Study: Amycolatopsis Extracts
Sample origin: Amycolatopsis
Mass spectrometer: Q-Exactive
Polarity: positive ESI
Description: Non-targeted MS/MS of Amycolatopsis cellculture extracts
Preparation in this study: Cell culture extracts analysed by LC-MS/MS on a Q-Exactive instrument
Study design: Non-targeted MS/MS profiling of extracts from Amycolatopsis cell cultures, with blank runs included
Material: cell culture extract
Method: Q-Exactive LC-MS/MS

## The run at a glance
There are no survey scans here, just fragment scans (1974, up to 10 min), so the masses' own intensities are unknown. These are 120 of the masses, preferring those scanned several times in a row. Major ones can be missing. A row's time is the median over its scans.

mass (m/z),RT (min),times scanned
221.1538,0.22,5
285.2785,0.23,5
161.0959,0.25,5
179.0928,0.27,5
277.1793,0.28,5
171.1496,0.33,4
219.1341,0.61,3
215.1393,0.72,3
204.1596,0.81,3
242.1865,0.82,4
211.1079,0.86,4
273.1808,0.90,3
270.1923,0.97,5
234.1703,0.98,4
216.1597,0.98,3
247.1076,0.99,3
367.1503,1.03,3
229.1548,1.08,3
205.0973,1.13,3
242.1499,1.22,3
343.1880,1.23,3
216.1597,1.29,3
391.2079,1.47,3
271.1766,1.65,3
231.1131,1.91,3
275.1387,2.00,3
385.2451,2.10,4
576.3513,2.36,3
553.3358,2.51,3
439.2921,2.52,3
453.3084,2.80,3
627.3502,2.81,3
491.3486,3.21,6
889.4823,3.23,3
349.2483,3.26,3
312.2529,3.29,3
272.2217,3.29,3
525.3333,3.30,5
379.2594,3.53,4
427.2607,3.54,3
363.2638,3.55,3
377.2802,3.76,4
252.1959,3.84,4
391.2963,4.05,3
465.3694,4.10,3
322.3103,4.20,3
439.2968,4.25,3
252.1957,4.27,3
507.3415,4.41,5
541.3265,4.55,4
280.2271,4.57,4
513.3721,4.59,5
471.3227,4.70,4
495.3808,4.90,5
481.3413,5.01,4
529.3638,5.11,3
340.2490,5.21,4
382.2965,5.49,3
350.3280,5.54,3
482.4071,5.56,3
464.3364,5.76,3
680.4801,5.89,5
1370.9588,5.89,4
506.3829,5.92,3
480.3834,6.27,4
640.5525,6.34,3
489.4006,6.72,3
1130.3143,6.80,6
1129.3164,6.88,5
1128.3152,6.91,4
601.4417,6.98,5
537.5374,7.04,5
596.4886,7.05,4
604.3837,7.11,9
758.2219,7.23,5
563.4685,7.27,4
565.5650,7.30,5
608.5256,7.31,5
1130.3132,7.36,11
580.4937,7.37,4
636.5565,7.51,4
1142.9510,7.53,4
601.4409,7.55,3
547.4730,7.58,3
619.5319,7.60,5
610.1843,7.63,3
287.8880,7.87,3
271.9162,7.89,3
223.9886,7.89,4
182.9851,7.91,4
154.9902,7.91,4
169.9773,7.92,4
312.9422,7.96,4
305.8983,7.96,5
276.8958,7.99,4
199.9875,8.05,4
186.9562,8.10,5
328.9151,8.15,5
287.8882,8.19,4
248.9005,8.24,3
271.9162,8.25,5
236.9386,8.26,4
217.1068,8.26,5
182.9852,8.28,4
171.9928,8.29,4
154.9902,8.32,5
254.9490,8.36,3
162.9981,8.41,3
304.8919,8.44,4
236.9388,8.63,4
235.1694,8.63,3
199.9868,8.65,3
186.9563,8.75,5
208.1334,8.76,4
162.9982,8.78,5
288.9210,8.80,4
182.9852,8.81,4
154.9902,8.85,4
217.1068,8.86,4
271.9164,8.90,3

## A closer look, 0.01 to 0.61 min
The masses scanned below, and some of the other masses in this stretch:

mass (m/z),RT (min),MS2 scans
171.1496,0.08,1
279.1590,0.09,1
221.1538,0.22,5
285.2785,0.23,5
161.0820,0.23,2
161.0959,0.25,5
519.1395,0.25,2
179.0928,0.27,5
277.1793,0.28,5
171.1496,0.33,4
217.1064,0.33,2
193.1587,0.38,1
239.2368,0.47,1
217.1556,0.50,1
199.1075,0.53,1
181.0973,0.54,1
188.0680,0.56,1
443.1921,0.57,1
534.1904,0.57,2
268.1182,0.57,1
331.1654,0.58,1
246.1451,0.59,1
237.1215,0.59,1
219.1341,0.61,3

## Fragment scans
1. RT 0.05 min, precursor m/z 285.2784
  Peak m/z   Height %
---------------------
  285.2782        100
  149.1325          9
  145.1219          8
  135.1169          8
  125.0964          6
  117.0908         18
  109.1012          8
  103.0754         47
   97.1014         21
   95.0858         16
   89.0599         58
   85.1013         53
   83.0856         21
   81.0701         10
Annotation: Tentatively stearic acid, CCCCCCCCCCCCCCCCCC(=O)O or a related isomer (C18H36O2, [M+H]+). (p = 0.54). Class: Fatty Acyls.
Peak assignments:
- 285.2782 = precursor
- 149.1325 = C11H17+
- 145.1219 = C8H17O2+
- 135.1169 = C10H15+
- 125.0964 = C8H13O+
- 117.0908 = C6H13O2+
- 109.1012 = C8H13+
- 103.0754 = C5H11O2+
- 97.1014 = C7H13+
- 95.0858 = C7H11+
- 85.1013 = C6H13+
- 83.0856 = C6H11+
- 81.0701 = C6H9+

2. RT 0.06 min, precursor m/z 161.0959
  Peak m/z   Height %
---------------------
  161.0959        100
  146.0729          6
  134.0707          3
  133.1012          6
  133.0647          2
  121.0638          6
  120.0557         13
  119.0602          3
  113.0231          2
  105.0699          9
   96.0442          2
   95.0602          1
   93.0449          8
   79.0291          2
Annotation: Tentative composition C11H13O+.

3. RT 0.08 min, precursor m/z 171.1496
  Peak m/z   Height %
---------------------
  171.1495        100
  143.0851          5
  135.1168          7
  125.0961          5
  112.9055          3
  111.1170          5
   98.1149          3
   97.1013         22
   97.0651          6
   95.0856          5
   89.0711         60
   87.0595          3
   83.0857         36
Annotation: Likely formula C9H18N2O ([M+H]+, ion C9H19N2O+). (p = 0.86).
Ranked candidates for C9H18N2O [M+H]+:
- 3-Cyclohexyl-1,1-dimethylurea, CN(C)C(=O)NC1CCCCC1: 24%
- 1-Cyclohexyl-3-ethylurea, CCNC(=O)NC1CCCCC1: 5%
- none of these: 71%
Peak assignments:
- 171.1495 = precursor
- 125.0961 = C8H13O+
- 111.1170 = C8H15+
- 97.1013 = C7H13+
- 97.0651 = C6H9O+
- 95.0856 = C7H11+
- 89.0711 = C3H9N2O+
- 83.0857 = C6H11+

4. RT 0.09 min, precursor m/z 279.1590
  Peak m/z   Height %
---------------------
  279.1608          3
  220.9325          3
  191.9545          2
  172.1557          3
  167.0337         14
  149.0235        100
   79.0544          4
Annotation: Likely formula C16H22O4 ([M+H]+, ion C16H23O4+). (p = 0.96). Class: Benzene and substituted derivatives.
Ranked candidates for C16H22O4 [M+H]+:
- Diisobutyl phthalate, CC(C)COC(=O)c1ccccc1C(=O)OCC(C)C: 34%
- Dibutyl phthalate, CCCCOC(=O)c1ccccc1C(=O)OCCCC: 5%
- Octyl hydrogen phthalate, CCCCCCCCOC(=O)c1ccccc1C(=O)O: 4%
- none of these: 57%
Peak assignments:
- 279.1608 = precursor
- 167.0337 = C8H7O4+
- 149.0235 = C8H5O3+
- 79.0544 = C6H7+

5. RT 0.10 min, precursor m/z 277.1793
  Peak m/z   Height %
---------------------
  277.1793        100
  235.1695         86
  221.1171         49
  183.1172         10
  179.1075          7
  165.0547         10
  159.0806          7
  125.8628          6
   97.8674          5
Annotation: Likely formula C17H24O3 ([M+H]+, ion C17H25O3+). (p = 0.83).
Ranked candidates for C17H24O3 [M+H]+:
- (2,6-ditert-butyl-4-formylphenyl) acetate, CC(=O)Oc1c(C(C)(C)C)cc(C=O)cc1C(C)(C)C: 8%
- 1-(3,5-ditert-butyl-4-hydroxyphenyl)propane-1,2-dione, CC(=O)C(=O)c1cc(C(C)(C)C)c(O)c(C(C)(C)C)c1: 6%
- none of these: 86%
Peak assignments:
- 277.1793 = precursor
- 235.1695 = C15H23O2+
- 221.1171 = C13H17O3+
- 183.1172 = C14H15+
- 179.1075 = C11H15O2+
- 165.0547 = C9H9O3+
- 159.0806 = C11H11O+

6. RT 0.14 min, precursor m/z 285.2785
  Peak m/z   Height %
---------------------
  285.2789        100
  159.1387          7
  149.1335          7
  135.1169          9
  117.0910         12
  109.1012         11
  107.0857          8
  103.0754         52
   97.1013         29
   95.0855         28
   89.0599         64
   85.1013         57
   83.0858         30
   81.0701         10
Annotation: Tentatively stearic acid, CCCCCCCCCCCCCCCCCC(=O)O or a related isomer (C18H36O2, [M+H]+). (p = 0.53).
Peak assignments:
- 285.2789 = precursor
- 159.1387 = C9H19O2+
- 149.1335 = C11H17+
- 135.1169 = C10H15+
- 117.0910 = C6H13O2+
- 109.1012 = C8H13+
- 107.0857 = C8H11+
- 103.0754 = C5H11O2+
- 97.1013 = C7H13+
- 95.0855 = C7H11+
- 85.1013 = C6H13+
- 83.0858 = C6H11+
- 81.0701 = C6H9+

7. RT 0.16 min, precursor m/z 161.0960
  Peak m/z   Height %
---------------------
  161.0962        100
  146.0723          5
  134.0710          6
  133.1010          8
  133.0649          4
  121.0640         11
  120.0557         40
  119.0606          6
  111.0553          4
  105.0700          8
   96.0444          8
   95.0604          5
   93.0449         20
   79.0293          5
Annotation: Tentative composition C11H13O+.

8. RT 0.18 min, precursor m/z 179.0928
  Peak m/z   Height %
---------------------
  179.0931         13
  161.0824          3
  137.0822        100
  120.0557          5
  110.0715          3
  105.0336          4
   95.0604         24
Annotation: Ion formula C8H11N4O+; adduct and structure open. (p = 1.00).
Peak assignments:
- 179.0931 = precursor
- 137.0822 = C6H9N4+
- 120.0557 = C6H6N3+
- 95.0604 = C5H7N2+

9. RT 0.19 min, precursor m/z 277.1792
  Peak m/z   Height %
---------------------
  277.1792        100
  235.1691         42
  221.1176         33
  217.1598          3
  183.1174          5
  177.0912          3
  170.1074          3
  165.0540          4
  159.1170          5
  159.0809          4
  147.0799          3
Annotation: Likely formula C17H24O3 ([M+H]+, ion C17H25O3+). (p = 0.85).
Ranked candidates for C17H24O3 [M+H]+:
- (2,6-ditert-butyl-4-formylphenyl) acetate, CC(=O)Oc1c(C(C)(C)C)cc(C=O)cc1C(C)(C)C: 8%
- 1-(3,5-ditert-butyl-4-hydroxyphenyl)propane-1,2-dione, CC(=O)C(=O)c1cc(C(C)(C)C)c(O)c(C(C)(C)C)c1: 6%
- none of these: 86%
Peak assignments:
- 277.1792 = precursor
- 235.1691 = C15H23O2+
- 221.1176 = C13H17O3+
- 217.1598 = C15H21O+
- 183.1174 = C14H15+
- 177.0912 = C11H13O2+
- 165.0540 = C9H9O3+
- 159.1170 = C12H15+
- 159.0809 = C11H11O+
- 147.0799 = C10H11O+

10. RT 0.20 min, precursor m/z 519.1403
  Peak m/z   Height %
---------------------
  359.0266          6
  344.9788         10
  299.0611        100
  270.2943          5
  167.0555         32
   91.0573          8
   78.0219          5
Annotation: Likely siloxane background ion. (p = 0.95)

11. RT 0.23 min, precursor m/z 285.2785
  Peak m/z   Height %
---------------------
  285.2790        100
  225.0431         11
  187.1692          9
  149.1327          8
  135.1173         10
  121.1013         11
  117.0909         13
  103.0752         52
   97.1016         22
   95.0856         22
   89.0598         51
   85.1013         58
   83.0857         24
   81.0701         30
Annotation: Tentatively stearic acid, CCCCCCCCCCCCCCCCCC(=O)O or a related isomer (C18H36O2, [M+H]+). (p = 0.54).
Peak assignments:
- 285.2790 = precursor
- 187.1692 = C11H23O2+
- 149.1327 = C11H17+
- 135.1173 = C10H15+
- 121.1013 = C9H13+
- 117.0909 = C6H13O2+
- 103.0752 = C5H11O2+
- 97.1016 = C7H13+
- 95.0856 = C7H11+
- 85.1013 = C6H13+
- 83.0857 = C6H11+
- 81.0701 = C6H9+

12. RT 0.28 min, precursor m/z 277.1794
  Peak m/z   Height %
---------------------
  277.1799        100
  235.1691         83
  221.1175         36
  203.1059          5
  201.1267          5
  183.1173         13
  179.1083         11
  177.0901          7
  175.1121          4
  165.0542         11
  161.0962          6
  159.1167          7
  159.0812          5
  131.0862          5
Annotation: Likely formula C17H24O3 ([M+H]+, ion C17H25O3+). (p = 0.85).
Ranked candidates for C17H24O3 [M+H]+:
- (2,6-ditert-butyl-4-formylphenyl) acetate, CC(=O)Oc1c(C(C)(C)C)cc(C=O)cc1C(C)(C)C: 8%
- 1-(3,5-ditert-butyl-4-hydroxyphenyl)propane-1,2-dione, CC(=O)C(=O)c1cc(C(C)(C)C)c(O)c(C(C)(C)C)c1: 6%
- none of these: 86%
Peak assignments:
- 277.1799 = precursor
- 235.1691 = C15H23O2+
- 221.1175 = C13H17O3+
- 203.1059 = C13H15O2+
- 201.1267 = C14H17O+
- 183.1173 = C14H15+
- 177.0901 = C11H13O2+
- 175.1121 = C12H15O+
- 165.0542 = C9H9O3+
- 161.0962 = C11H13O+
- 159.1167 = C12H15+
- 159.0812 = C11H11O+
- 131.0862 = C10H11+

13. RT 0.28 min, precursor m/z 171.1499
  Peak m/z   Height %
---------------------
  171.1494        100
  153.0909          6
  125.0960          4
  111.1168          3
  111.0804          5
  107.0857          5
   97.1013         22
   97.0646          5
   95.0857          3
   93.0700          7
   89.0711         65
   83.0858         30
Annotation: Likely formula C9H18N2O ([M+H]+, ion C9H19N2O+). (p = 0.89).
Ranked candidates for C9H18N2O [M+H]+:
- 3-Cyclohexyl-1,1-dimethylurea, CN(C)C(=O)NC1CCCCC1: 25%
- 1-Cyclohexyl-3-ethylurea, CCNC(=O)NC1CCCCC1: 5%
- none of these: 70%
Peak assignments:
- 171.1494 = precursor
- 125.0960 = C8H13O+
- 111.1168 = C8H15+
- 111.0804 = C7H11O+
- 107.0857 = C8H11+
- 97.1013 = C7H13+
- 97.0646 = C6H9O+
- 95.0857 = C7H11+
- 93.0700 = C7H9+
- 89.0711 = C3H9N2O+
- 83.0858 = C6H11+

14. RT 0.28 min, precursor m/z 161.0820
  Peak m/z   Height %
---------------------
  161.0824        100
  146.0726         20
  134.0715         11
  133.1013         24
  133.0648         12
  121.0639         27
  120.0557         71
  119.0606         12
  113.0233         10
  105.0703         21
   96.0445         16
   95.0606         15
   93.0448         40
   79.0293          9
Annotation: Ion formula C8H9N4+; adduct and structure open. (p = 0.97).
Peak assignments:
- 161.0824 = precursor
- 134.0715 = C7H8N3+
- 121.0639 = C6H7N3+•
- 120.0557 = C6H6N3+
- 119.0606 = C7H7N2+
- 95.0606 = C5H7N2+
- 93.0448 = C5H5N2+
- 79.0293 = C4H3N2+

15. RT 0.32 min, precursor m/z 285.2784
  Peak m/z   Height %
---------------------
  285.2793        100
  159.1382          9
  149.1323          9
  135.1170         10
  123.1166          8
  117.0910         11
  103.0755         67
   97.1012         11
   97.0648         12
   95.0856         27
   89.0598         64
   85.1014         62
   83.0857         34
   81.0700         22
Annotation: Tentatively stearic acid, CCCCCCCCCCCCCCCCCC(=O)O or a related isomer (C18H36O2, [M+H]+). (p = 0.54).
Peak assignments:
- 285.2793 = precursor
- 159.1382 = C9H19O2+
- 149.1323 = C11H17+
- 135.1170 = C10H15+
- 123.1166 = C9H15+
- 117.0910 = C6H13O2+
- 103.0755 = C5H11O2+
- 97.1012 = C7H13+
- 97.0648 = C6H9O+
- 95.0856 = C7H11+
- 85.1014 = C6H13+
- 83.0857 = C6H11+
- 81.0700 = C6H9+

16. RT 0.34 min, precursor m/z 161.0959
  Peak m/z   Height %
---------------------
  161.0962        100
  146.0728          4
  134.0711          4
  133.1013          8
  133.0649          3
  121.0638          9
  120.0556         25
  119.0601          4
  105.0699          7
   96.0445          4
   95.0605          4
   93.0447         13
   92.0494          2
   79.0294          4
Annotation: Tentative composition C11H13O+.

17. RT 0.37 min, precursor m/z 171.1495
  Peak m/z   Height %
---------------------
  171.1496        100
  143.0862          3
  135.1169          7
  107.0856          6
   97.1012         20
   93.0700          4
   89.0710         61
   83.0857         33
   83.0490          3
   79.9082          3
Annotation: Likely formula C9H18N2O ([M+H]+, ion C9H19N2O+). (p = 0.87).
Ranked candidates for C9H18N2O [M+H]+:
- 3-Cyclohexyl-1,1-dimethylurea, CN(C)C(=O)NC1CCCCC1: 24%
- 1-Cyclohexyl-3-ethylurea, CCNC(=O)NC1CCCCC1: 5%
- none of these: 71%
Peak assignments:
- 171.1496 = precursor
- 107.0856 = C8H11+
- 97.1012 = C7H13+
- 93.0700 = C7H9+
- 89.0710 = C3H9N2O+
- 83.0857 = C6H11+
- 83.0490 = C5H7O+

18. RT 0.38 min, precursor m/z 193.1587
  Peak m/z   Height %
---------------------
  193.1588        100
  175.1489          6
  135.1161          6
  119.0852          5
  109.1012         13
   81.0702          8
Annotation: Ion formula C13H21O+; adduct and structure open. (p = 1.00).
Peak assignments:
- 193.1588 = precursor
- 175.1489 = C13H19+
- 135.1161 = C10H15+
- 119.0852 = C9H11+
- 109.1012 = C8H13+
- 81.0702 = C6H9+

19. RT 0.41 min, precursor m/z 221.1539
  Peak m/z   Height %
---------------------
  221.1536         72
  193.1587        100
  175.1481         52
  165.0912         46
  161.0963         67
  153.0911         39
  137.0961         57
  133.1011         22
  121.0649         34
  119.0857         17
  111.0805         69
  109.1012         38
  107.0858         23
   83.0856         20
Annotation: Ion formula C14H21O2+; adduct and structure open. (p = 1.00).
Peak assignments:
- 221.1536 = precursor
- 193.1587 = C13H21O+
- 175.1481 = C13H19+
- 165.0912 = C10H13O2+
- 161.0963 = C11H13O+
- 153.0911 = C9H13O2+
- 137.0961 = C9H13O+
- 133.1011 = C10H13+
- 121.0649 = C8H9O+
- 119.0857 = C9H11+
- 111.0805 = C7H11O+
- 109.1012 = C8H13+
- 107.0858 = C8H11+
- 83.0856 = C6H11+

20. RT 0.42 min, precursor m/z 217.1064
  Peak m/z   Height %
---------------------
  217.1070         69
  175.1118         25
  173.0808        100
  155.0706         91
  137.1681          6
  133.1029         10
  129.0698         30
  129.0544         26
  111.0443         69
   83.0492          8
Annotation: Likely formula C10H16O5 ([M+H]+, ion C10H17O5+). (p = 0.71).
Peak assignments:
- 217.1070 = precursor
- 173.0808 = C8H13O4+
- 155.0706 = C8H11O3+
- 129.0544 = C6H9O3+
- 111.0443 = C6H7O2+
- 83.0492 = C5H7O+

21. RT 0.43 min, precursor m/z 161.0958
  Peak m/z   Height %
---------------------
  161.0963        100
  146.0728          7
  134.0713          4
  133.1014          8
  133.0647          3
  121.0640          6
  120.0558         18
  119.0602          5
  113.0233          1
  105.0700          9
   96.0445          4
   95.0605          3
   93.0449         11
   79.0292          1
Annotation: Tentative composition C11H13O+.

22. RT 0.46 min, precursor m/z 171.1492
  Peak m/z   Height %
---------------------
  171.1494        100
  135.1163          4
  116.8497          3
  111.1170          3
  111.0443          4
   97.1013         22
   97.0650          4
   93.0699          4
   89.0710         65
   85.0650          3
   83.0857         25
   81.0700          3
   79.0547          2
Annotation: Likely formula C9H18N2O ([M+H]+, ion C9H19N2O+). (p = 0.88).
Ranked candidates for C9H18N2O [M+H]+:
- 3-Cyclohexyl-1,1-dimethylurea, CN(C)C(=O)NC1CCCCC1: 12%
- 1-Cyclohexyl-3-ethylurea, CCNC(=O)NC1CCCCC1: 5%
- none of these: 83%
Peak assignments:
- 171.1494 = precursor
- 111.1170 = C8H15+
- 97.1013 = C7H13+
- 97.0650 = C6H9O+
- 93.0699 = C7H9+
- 89.0710 = C3H9N2O+
- 85.0650 = C5H9O+
- 83.0857 = C6H11+

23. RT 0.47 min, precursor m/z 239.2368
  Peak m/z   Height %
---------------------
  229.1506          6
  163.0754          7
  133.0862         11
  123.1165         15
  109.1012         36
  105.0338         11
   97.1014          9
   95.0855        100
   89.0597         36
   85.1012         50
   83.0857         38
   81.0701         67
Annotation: Ion formula C16H31O+; adduct and structure open. (p = 1.00). Class: Fatty Acyls.
Peak assignments:
- 123.1165 = C9H15+
- 109.1012 = C8H13+
- 97.1014 = C7H13+
- 95.0855 = C7H11+
- 85.1012 = C6H13+
- 83.0857 = C6H11+
- 81.0701 = C6H9+

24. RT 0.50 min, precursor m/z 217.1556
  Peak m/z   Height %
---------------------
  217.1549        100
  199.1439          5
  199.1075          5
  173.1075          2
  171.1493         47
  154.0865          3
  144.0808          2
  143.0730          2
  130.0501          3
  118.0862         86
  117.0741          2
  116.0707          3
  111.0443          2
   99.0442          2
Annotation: Likely formula C10H20N2O3 ([M+H]+, ion C10H21N2O3+). (p = 0.97). Class: Carboxylic acids and derivatives.
Peak assignments:
- 217.1549 = precursor
- 199.1439 = C10H19N2O2+
- 171.1493 = C9H19N2O+
- 118.0862 = C5H12NO2+

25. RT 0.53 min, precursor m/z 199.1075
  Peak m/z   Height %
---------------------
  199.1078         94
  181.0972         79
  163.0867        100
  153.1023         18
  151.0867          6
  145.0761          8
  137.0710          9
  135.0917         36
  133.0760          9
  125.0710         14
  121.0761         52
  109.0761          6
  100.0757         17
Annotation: Likely formula C9H14N2O3 ([M+H]+, ion C9H15N2O3+). (p = 0.99). Class: Diazines.
Ranked candidates for C9H14N2O3 [M+H]+:
- 2-Methyl-3-(2',3',4'-trihydroxybutyl)pyrazine, Cc1nccnc1CC(O)C(O)CO: 26%
- 4-(6-methylpyrazin-2-yl)butane-1,2,3-triol, Cc1cncc(CC(O)C(O)CO)n1: 22%
- none of these: 52%
Peak assignments:
- 199.1078 = precursor
- 181.0972 = C9H13N2O2+
- 163.0867 = C9H11N2O+
- 153.1023 = C8H13N2O+
- 151.0867 = C8H11N2O+
- 145.0761 = C9H9N2+
- 137.0710 = C7H9N2O+
- 135.0917 = C8H11N2+
- 133.0760 = C8H9N2+
- 125.0710 = C6H9N2O+
- 121.0761 = C7H9N2+
- 109.0761 = C6H9N2+
- 100.0757 = C5H10NO+

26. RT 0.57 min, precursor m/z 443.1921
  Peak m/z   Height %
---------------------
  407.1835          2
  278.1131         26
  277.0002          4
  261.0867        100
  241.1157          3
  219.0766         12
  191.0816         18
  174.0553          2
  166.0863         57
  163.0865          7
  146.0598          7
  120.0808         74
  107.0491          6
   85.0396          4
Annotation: Likely formula C22H26N4O6 ([M+H]+, ion C22H27N4O6+). (p = 0.72).
Ranked candidates for C22H26N4O6 [M+H]+:
- Asn-Tyr-Phe, NC(=O)CC(N)C(=O)NC(Cc1ccc(O)cc1)C(=O)NC(Cc1ccccc1)C(=O)O: 11%
- NC(=O)CC(N)C(=O)NC(C(=O)NC(Cc1ccccc1)C(=O)O)C(O)c1ccccc1 (in silico): 4%
- NC(=O)NC(Cc1ccccc1)C(=O)NC(CO)C(=O)NC(Cc1ccccc1)C(=O)O (in silico): 3%
- none of these: 82%
Peak assignments:
- 278.1131 = C13H16N3O4+
- 261.0867 = C13H13N2O4+
- 219.0766 = C11H11N2O3+
- 191.0816 = C10H11N2O2+
- 166.0863 = C9H12NO2+
- 163.0865 = C9H11N2O+
- 146.0598 = C9H8NO+
- 120.0808 = C8H10N+
- 107.0491 = C7H7O+

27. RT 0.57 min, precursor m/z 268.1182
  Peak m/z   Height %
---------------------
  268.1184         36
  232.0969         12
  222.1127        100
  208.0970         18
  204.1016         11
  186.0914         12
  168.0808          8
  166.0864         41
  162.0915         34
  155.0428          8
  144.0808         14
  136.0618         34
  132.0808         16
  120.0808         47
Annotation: Likely formula C13H17NO5 ([M+H]+, ion C13H18NO5+). (p = 0.72).
Peak assignments:
- 268.1184 = precursor
- 232.0969 = C13H14NO3+
- 222.1127 = C12H16NO3+
- 208.0970 = C11H14NO3+
- 204.1016 = C12H14NO2+
- 186.0914 = C12H12NO+
- 168.0808 = C12H10N+
- 166.0864 = C9H12NO2+
- 162.0915 = C10H12NO+
- 144.0808 = C10H10N+
- 132.0808 = C9H10N+
- 120.0808 = C8H10N+

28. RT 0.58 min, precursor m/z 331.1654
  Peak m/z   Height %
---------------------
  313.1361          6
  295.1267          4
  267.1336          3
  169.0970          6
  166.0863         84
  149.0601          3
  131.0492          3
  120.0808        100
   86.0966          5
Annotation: Ion formula C18H23N2O4+; adduct and structure open. (p = 1.00). Class: Carboxylic acids and derivatives.
Peak assignments:
- 169.0970 = C8H13N2O2+
- 166.0863 = C9H12NO2+
- 120.0808 = C8H10N+
- 86.0966 = C5H12N+

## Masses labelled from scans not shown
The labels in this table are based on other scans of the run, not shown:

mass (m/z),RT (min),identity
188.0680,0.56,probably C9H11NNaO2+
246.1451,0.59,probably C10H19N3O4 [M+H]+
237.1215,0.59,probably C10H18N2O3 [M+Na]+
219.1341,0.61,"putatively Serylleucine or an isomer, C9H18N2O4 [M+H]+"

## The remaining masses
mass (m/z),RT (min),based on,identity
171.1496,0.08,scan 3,probably C9H18N2O [M+H]+
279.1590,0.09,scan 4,probably C16H22O4 [M+H]+
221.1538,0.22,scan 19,C14H21O2+
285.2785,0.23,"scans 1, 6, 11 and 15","tentatively stearic acid or an isomer, C18H36O2 [M+H]+"
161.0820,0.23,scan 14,C8H9N4+
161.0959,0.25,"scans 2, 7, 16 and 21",tentatively C11H13O+
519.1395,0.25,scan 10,probably a siloxane background ion
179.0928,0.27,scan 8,C8H11N4O+
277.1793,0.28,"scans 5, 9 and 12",probably C17H24O3 [M+H]+
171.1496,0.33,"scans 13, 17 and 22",probably C9H18N2O [M+H]+
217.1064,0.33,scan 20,probably C10H16O5 [M+H]+
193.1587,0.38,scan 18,C13H21O+
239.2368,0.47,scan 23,C16H31O+
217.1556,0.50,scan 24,probably C10H20N2O3 [M+H]+
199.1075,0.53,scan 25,probably C9H14N2O3 [M+H]+
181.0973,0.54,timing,probably [M+H-H2O]+ of the molecule that gives 199.1075 (C9H14N2O3)
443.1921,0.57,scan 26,probably C22H26N4O6 [M+H]+
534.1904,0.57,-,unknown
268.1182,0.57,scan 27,probably C13H17NO5 [M+H]+
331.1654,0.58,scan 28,C18H23N2O4+

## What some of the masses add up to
- At 0.53 min, 2 masses probably come from one molecule, C9H14N2O3: 199.1075 [M+H]+ and 181.0973 [M+H-H2O]+.